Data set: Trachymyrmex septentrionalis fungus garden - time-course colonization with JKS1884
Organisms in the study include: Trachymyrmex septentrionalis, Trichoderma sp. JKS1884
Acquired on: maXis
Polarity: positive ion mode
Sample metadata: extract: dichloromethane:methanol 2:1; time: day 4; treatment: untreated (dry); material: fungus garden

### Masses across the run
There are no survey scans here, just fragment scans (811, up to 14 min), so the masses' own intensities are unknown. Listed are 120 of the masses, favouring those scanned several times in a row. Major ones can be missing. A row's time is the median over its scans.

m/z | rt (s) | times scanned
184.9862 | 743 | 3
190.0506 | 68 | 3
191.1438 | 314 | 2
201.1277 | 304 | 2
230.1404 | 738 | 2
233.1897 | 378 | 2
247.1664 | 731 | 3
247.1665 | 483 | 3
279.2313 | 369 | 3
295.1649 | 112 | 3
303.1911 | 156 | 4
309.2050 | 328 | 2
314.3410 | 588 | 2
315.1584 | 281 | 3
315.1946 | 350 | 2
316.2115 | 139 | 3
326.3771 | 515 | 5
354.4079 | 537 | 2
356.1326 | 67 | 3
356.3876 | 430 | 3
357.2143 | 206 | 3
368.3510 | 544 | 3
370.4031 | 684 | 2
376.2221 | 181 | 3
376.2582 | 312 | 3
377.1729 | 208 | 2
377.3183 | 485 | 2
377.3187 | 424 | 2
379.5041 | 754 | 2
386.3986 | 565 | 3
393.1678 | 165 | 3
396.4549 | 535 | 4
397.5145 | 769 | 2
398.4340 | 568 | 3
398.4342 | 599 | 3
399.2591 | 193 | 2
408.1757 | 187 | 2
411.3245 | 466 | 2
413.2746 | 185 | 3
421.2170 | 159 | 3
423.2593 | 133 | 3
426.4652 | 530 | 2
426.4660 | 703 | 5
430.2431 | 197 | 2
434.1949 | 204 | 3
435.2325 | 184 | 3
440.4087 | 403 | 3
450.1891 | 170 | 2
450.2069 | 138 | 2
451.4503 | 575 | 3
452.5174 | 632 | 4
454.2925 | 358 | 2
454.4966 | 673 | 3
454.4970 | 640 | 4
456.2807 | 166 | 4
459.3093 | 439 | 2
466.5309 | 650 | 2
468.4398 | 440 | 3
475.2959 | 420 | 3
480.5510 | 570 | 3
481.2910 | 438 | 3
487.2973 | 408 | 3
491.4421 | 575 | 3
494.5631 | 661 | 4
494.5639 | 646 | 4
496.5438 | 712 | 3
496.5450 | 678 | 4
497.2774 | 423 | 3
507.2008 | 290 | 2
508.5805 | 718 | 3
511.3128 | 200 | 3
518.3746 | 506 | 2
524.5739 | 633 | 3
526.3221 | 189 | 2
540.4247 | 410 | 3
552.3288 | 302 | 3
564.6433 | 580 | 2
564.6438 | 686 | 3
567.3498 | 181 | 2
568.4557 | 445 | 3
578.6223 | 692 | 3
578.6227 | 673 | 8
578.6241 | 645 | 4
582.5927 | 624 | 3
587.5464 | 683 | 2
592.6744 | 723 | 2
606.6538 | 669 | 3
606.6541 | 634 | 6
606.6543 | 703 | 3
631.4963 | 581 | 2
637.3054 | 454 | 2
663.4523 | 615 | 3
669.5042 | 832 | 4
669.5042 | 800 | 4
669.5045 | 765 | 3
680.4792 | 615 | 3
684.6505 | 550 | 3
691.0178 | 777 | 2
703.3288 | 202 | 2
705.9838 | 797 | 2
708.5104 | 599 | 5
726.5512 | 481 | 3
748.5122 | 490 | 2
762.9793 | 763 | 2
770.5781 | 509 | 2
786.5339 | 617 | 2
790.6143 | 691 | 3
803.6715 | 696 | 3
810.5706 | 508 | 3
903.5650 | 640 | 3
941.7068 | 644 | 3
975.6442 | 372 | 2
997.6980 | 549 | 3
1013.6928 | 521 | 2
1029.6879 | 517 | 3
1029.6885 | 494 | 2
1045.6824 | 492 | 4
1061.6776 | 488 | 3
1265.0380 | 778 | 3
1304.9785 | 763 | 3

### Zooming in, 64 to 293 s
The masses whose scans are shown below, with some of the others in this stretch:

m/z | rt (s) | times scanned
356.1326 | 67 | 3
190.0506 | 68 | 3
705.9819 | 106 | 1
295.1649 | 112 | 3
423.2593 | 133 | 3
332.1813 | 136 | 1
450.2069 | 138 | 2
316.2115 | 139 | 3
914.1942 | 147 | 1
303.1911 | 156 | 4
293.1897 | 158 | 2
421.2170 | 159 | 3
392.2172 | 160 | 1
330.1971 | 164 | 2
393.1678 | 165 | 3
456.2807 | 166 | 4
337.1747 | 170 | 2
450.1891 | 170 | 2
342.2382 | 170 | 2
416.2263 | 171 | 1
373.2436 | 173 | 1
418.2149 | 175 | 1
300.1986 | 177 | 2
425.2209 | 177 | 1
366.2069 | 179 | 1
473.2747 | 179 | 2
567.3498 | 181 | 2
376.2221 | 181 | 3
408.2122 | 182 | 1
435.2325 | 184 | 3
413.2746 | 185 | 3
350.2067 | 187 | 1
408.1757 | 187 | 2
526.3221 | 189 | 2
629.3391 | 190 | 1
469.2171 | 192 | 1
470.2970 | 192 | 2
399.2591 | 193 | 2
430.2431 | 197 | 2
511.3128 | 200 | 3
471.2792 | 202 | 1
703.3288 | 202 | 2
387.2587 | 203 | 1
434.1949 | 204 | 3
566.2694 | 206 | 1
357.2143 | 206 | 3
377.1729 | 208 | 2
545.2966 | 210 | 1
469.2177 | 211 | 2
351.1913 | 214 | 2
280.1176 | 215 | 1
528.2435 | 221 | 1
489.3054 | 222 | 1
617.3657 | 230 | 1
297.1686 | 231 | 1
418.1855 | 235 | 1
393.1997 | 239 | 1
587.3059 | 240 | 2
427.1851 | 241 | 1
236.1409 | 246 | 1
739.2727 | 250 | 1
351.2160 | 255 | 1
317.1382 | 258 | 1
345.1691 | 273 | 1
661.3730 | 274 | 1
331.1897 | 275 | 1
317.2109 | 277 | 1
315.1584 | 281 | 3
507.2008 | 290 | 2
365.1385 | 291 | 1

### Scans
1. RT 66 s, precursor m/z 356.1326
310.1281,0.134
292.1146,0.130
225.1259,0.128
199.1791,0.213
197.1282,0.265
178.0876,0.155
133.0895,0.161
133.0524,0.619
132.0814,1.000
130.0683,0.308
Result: Precursor loses CH2O2 to 310.1281. Small ions: 132.0814 C9H10N+.

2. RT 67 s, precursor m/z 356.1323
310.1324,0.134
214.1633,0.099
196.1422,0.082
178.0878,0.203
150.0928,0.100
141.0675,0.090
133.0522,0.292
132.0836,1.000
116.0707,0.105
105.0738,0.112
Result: Small ions: 150.0928 C9H12NO+, 116.0707 C5H10NO2+.

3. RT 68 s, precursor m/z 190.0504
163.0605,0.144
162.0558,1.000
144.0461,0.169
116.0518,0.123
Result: Likely formula C10H7NO3 ([M+H]+, ion C10H8NO3+). A better scan would help confirm this.
Peak assignments: 144.0461 C9H6NO+; 162.0558 C9H8NO2+
Chance of each structure for C10H7NO3 [M+H]+: Kynurenic acid, O=C(O)c1cc(=O)c2ccccc2[nH]1, p=20%; 8-hydroxy-2-quinolinecarboxylic acid, O=C(O)c1ccc2cccc(O)c2n1, p=5%; other, p=75%

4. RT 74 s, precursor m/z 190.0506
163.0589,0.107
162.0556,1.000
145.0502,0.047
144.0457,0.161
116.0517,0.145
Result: Likely Kynurenic acid, O=C(O)c1cc(=O)c2ccccc2[nH]1 (C10H7NO3, [M+H]+). Class: Quinolines and derivatives.
Peak assignments: 144.0457 C9H6NO+; 162.0556 C9H8NO2+
Chance of each structure for C10H7NO3 [M+H]+: Kynurenic acid, O=C(O)c1cc(=O)c2ccccc2[nH]1, p=80%; 8-hydroxy-2-quinolinecarboxylic acid, O=C(O)c1ccc2cccc(O)c2n1, p=5%; other, p=15%

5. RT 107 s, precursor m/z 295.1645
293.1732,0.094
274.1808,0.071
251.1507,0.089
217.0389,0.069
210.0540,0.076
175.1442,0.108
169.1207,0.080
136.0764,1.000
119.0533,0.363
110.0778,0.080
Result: Tentatively H-Tyr-Ile-OH, CCC(C)C(NC(=O)C(N)Cc1ccc(O)cc1)C(=O)O or a related isomer (C15H22N2O4, [M+H]+). Class: Carboxylic acids and derivatives.
Peak assignments: 136.0764 C8H10NO+; 175.1442 C8H19N2O2+

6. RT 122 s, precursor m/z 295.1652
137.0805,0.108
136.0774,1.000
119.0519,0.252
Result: Tentatively H-Tyr-Ile-OH, CCC(C)C(NC(=O)C(N)Cc1ccc(O)cc1)C(=O)O or a related isomer (C15H22N2O4, [M+H]+). Class: Carboxylic acids and derivatives. A better scan would help confirm this.
Peak assignments: 136.0774 C8H10NO+

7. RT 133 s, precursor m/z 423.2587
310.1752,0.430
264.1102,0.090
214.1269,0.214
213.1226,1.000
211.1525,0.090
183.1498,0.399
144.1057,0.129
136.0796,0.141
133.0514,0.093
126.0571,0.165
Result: Composition C21H35N4O5+; not identified further. A better scan would help confirm this.

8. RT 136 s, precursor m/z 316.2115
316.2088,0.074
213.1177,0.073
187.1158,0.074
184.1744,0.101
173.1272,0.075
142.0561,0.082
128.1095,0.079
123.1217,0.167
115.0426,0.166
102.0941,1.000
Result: Tentative composition C16H30NO5+. A better scan would help confirm this. Some main peaks are unassigned, so the spectrum may be mixed.

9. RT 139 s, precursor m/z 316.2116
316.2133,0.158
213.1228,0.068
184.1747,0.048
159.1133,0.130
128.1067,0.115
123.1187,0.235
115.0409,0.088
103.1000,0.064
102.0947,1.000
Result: Composition C16H30NO5+; not identified further. A better scan would help confirm this. Some main peaks are unassigned, so the spectrum may be mixed.

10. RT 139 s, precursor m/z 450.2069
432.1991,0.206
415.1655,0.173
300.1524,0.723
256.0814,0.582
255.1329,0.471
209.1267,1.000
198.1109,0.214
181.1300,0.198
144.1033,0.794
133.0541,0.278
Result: Precursor loses H2O to 432.1991. Small ions: 144.1033 C7H14NO2+.

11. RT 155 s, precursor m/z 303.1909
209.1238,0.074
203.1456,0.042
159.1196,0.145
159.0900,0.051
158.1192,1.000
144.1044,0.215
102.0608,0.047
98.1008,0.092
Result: Likely formula C14H26N2O5 ([M+H]+, ion C14H27N2O5+). A better scan would help confirm this.
Peak assignments: 158.1192 C8H16NO2+

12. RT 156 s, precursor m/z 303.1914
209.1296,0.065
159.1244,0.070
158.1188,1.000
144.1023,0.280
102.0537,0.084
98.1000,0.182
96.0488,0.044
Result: Likely formula C14H26N2O5 ([M+H]+, ion C14H27N2O5+). Class: Carboxylic acids and derivatives.
Peak assignments: 144.1023 C7H14NO2+; 158.1188 C8H16NO2+; 209.1296 C11H17N2O2+

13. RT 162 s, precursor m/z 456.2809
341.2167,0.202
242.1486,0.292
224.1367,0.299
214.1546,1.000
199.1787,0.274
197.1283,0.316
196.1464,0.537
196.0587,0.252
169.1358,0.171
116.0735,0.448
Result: Tentative composition C21H38N5O6+.

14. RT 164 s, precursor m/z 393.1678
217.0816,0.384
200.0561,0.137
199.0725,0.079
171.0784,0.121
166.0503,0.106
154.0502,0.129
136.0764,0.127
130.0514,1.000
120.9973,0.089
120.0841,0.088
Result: Likely formula C16H28N2O7S ([M+H]+, ion C16H29N2O7S+). A better scan would help confirm this.
Peak assignments: 120.0841 C5H14NS+; 130.0514 C5H8NO3+; 136.0764 C8H10NO+; 154.0502 C7H8NO3+; 166.0503 C8H8NO3+; 171.0784 C7H11N2O3+; 199.0725 C8H11N2O4+; 200.0561 C8H10NO5+; 217.0816 C8H13N2O5+

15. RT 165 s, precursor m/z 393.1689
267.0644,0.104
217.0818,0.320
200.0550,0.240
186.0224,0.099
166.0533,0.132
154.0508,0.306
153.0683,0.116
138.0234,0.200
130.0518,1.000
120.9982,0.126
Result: Likely formula C16H28N2O7S ([M+H]+, ion C16H29N2O7S+).
Peak assignments: 138.0234 C3H8NO3S+; 154.0508 C7H8NO3+; 186.0224 C7H8NO3S+; 217.0818 C8H13N2O5+; 267.0644 C8H15N2O6S+

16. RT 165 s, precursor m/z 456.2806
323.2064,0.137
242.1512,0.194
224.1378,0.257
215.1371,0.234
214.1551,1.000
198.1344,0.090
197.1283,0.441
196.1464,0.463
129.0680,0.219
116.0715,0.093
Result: Tentatively Gln-Leu-Val-Pro, CC(C)CC(NC(=O)C(N)CCC(N)=O)C(=O)NC(C(=O)N1CCCC1C(=O)O)C(C)C or a related isomer (C21H37N5O6, [M+H]+). Class: Carboxylic acids and derivatives.
Peak assignments: 116.0715 C5H10NO2+; 196.1464 C10H18N3O+; 214.1551 C10H20N3O2+; 242.1512 C11H20N3O3+
Chance of each structure for C21H37N5O6 [M+H]+: Gln-Leu-Val-Pro, CC(C)CC(NC(=O)C(N)CCC(N)=O)C(=O)NC(C(=O)N1CCCC1C(=O)O)C(C)C, p=23%; CCC(C)C(NC(=O)C(N)CCC(N)=O)C(=O)NC(C(=O)N1CCCC1C(=O)O)C(C)C (in silico), p=6%; other, p=71%

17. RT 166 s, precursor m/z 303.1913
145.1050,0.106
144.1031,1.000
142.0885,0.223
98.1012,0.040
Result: Tentative composition C14H27N2O5+.
Peak assignments: 144.1031 C7H14NO2+

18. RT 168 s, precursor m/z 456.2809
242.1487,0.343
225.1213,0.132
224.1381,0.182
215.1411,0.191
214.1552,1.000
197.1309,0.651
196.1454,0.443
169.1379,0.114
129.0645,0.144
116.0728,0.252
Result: Tentatively Gln-Leu-Val-Pro, CC(C)CC(NC(=O)C(N)CCC(N)=O)C(=O)NC(C(=O)N1CCCC1C(=O)O)C(C)C or a related isomer (C21H37N5O6, [M+H]+). Class: Carboxylic acids and derivatives.
Peak assignments: 196.1454 C10H18N3O+; 214.1552 C10H20N3O2+; 215.1411 C10H19N2O3+; 225.1213 C6H17N4O5+; 242.1487 C6H20N5O5+
Chance of each structure for C21H37N5O6 [M+H]+: Gln-Leu-Val-Pro, CC(C)CC(NC(=O)C(N)CCC(N)=O)C(=O)NC(C(=O)N1CCCC1C(=O)O)C(C)C, p=26%; CCC(C)C(NC(=O)C(N)CCC(N)=O)C(=O)NC(C(=O)N1CCCC1C(=O)O)C(C)C (in silico), p=3%; other, p=71%

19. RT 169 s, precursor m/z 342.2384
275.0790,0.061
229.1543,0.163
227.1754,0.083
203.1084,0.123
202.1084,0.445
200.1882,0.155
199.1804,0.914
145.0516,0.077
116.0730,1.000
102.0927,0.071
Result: Likely formula C17H31N3O4 ([M+H]+, ion C17H32N3O4+). Class: Carboxylic acids and derivatives.
Peak assignments: 102.0927 C5H12NO+; 199.1804 C11H23N2O+; 202.1084 C9H16NO4+; 227.1754 C12H23N2O2+; 229.1543 C11H21N2O3+
Chance of each structure for C17H31N3O4 [M+H]+: Ile-Ile-Pro, CCC(C)C(N)C(=O)NC(C(=O)N1CCCC1C(=O)O)C(C)CC, p=20%; Ile-Leu-Pro, CCC(C)C(N)C(=O)NC(CC(C)C)C(=O)N1CCCC1C(=O)O, p=18%; Leu-Ile-Pro, CCC(C)C(NC(=O)C(N)CC(C)C)C(=O)N1CCCC1C(=O)O, p=8%; Leu-Leu-Pro, CC(C)CC(N)C(=O)NC(CC(C)C)C(=O)N1CCCC1C(=O)O, p=6%; other, p=48%

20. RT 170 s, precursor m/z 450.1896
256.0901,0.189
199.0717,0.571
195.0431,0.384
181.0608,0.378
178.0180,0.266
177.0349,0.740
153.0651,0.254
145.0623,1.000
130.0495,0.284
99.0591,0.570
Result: Likely formula C18H31N3O8S ([M+H]+, ion C18H32N3O8S+). A better scan would help confirm this.
Peak assignments: 130.0495 C5H8NO3+; 145.0623 C5H9N2O3+; 178.0180 C5H8NO4S+; 181.0608 C8H9N2O3+; 199.0717 C8H11N2O4+

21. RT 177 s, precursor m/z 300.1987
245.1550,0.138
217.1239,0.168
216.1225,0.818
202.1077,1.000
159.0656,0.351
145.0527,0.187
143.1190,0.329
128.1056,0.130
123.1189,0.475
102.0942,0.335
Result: Not annotated.

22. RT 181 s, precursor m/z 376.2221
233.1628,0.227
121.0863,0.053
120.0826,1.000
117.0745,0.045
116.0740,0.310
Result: Tentative composition C20H30N3O4+. A better scan would help confirm this. Some main peaks are unassigned, so the spectrum may be mixed.

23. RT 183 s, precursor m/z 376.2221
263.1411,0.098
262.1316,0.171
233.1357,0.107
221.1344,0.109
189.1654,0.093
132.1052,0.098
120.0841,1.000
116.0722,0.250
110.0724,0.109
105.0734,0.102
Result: Tentative composition C20H30N3O4+. Some main peaks are unassigned, so the spectrum may be mixed.

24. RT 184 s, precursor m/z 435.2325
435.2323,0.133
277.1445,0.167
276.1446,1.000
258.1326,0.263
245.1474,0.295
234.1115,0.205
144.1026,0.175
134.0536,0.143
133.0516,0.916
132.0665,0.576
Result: Small ions: 132.0665 C5H10NO3+.

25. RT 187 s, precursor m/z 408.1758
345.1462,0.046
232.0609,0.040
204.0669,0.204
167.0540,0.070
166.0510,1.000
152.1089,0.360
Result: Tentative composition C19H26N3O7+.
Peak assignments: 166.0510 C8H8NO3+; 204.0669 C11H10NO3+; 232.0609 C12H10NO4+; 345.1462 C18H21N2O5+

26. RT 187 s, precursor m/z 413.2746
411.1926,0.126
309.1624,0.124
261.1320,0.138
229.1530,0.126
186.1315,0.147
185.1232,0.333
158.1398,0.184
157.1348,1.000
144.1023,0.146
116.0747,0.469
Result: Tentative composition C20H37N4O5+.

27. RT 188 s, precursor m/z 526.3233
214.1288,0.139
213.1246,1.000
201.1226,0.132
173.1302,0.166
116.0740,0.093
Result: Tentative composition C25H44N5O7+. Class: Polypeptides.
Peak assignments: 173.1302 C8H17N2O2+; 213.1246 C10H17N2O3+

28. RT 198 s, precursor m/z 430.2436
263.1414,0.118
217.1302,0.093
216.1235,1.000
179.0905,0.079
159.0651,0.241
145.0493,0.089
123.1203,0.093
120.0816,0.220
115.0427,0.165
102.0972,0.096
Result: Likely COC(=O)CCC(=O)OCCN1C(C)(C)CC(OC(=O)CCC(=O)OC)CC1(C)C (C21H35NO8, [M+H]+). A better scan would help confirm this.
Peak assignments: 115.0427 C8H5N+•; 120.0816 C8H10N+; 145.0493 C6H9O4+ from *COC(=O)CCC(=O)OC; 159.0651 C7H11O4+ from *CCOC(=O)CCC(=O)OC; 216.1235 C10H18NO4+
Chance of each structure for C21H35NO8 [M+H]+: COC(=O)CCC(=O)OCCN1C(C)(C)CC(OC(=O)CCC(=O)OC)CC1(C)C, p=73%; other, p=27%

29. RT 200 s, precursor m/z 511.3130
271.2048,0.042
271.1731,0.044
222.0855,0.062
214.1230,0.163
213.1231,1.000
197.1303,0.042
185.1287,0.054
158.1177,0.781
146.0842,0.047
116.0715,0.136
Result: Likely formula C25H42N4O7 ([M+H]+, ion C25H43N4O7+). Class: Polypeptides.
Peak assignments: 116.0715 C5H10NO2+; 158.1177 C8H16NO2+; 185.1287 C9H17N2O2+; 197.1303 C10H17N2O2+; 213.1231 C10H17N2O3+; 214.1230 C14H16NO+; 271.2048 C14H27N2O3+

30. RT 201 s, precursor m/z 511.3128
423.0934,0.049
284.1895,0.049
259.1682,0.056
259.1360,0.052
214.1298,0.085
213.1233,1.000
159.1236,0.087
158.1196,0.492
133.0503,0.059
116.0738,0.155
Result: Likely formula C25H42N4O7 ([M+H]+, ion C25H43N4O7+). Class: Polypeptides.
Peak assignments: 133.0503 C5H9O4+; 213.1233 C10H17N2O3+; 259.1360 C16H19O3+; 259.1682 C12H23N2O4+

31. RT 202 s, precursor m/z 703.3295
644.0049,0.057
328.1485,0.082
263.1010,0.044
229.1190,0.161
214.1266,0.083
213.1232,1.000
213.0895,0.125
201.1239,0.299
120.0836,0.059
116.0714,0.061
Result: Likely formula C33H46N6O11 ([M+H]+, ion C33H47N6O11+). Class: Polypeptides.
Peak assignments: 116.0714 C5H10NO2+; 201.1239 C9H17N2O3+; 229.1190 C10H17N2O4+; 263.1010 C8H15N4O6+; 328.1485 C9H22N5O8+

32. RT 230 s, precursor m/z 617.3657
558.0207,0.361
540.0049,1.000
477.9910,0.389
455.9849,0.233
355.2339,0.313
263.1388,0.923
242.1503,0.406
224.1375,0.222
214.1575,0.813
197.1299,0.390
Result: Likely formula C31H48N6O7 ([M+H]+, ion C31H49N6O7+). Class: Polypeptides.
Peak assignments: 197.1299 C10H17N2O2+; 224.1375 C6H18N5O4+; 242.1503 C11H20N3O3+

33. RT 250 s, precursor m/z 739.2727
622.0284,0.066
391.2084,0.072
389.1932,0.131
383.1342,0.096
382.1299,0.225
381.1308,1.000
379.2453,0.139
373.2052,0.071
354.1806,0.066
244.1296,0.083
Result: Tentative composition C40H44NaO12+.
Peak assignments: 373.2052 C22H29O5+; 382.1299 C18H22O9+•; 391.2084 C29H27O+

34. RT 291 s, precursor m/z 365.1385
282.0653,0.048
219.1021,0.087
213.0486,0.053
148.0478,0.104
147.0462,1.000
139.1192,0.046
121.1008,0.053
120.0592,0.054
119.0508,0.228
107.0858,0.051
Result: Small ions: 107.0858 C8H11+.

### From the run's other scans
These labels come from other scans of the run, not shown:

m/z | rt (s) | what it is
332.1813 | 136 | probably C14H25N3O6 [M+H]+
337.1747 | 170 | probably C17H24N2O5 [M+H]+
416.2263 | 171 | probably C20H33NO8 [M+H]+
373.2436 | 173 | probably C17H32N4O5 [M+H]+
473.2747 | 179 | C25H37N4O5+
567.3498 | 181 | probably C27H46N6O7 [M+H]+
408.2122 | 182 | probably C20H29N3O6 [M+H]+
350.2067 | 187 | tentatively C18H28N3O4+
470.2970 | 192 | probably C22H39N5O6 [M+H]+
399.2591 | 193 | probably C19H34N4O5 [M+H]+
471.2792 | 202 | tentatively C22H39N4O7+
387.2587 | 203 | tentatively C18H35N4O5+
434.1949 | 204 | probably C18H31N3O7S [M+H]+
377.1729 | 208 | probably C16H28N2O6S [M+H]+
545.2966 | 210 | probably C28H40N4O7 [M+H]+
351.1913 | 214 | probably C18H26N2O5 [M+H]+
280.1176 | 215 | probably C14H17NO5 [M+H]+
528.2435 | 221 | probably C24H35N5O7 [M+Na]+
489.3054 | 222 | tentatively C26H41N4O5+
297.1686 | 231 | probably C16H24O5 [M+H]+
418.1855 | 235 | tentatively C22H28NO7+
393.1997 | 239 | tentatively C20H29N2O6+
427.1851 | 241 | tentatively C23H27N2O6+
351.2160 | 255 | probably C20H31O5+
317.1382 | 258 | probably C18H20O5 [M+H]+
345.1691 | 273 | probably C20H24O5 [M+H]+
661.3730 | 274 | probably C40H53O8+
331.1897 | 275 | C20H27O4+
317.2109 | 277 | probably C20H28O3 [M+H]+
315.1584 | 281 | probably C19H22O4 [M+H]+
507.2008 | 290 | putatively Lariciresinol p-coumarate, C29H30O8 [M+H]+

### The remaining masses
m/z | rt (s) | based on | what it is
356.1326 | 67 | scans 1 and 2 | unlabelled
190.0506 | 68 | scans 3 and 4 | likely Kynurenic acid, C10H7NO3 [M+H]+
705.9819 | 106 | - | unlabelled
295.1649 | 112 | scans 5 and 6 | tentatively H-Tyr-Ile-OH or an isomer, C15H22N2O4 [M+H]+
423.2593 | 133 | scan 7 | probably C21H35N4O5+
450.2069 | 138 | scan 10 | unlabelled
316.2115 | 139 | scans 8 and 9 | tentatively C16H30NO5+ (the spectrum may be mixed)
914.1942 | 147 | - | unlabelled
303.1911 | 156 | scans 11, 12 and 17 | probably C14H26N2O5 [M+H]+
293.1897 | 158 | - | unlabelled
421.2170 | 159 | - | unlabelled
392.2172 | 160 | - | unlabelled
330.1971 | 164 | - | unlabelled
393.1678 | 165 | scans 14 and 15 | probably C16H28N2O7S [M+H]+
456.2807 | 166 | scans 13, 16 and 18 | tentatively Gln-Leu-Val-Pro or an isomer, C21H37N5O6 [M+H]+
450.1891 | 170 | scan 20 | probably C18H31N3O8S [M+H]+
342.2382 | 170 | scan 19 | probably C17H31N3O4 [M+H]+
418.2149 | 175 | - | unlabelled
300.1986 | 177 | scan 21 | unlabelled
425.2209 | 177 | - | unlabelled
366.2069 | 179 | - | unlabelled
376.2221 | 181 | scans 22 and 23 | tentatively C20H30N3O4+ (the spectrum may be mixed)
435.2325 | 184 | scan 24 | unlabelled
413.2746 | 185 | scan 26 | tentatively C20H37N4O5+
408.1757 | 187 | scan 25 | tentatively C19H26N3O7+
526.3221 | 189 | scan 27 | tentatively C25H44N5O7+
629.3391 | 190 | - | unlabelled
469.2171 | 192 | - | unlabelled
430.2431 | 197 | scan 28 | likely COC(=O)CCC(=O)OCCN1C(C)(C)CC(OC(=O)CCC(=O)OC)CC1(C)C, C21H35NO8 [M+H]+, usually a lab contaminant
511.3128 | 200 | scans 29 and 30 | probably C25H42N4O7 [M+H]+
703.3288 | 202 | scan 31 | probably C33H46N6O11 [M+H]+
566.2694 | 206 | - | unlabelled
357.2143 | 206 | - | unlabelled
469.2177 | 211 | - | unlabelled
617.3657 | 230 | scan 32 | probably C31H48N6O7 [M+H]+
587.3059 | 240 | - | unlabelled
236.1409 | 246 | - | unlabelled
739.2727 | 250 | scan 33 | tentatively C40H44NaO12+
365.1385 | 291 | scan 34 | unlabelled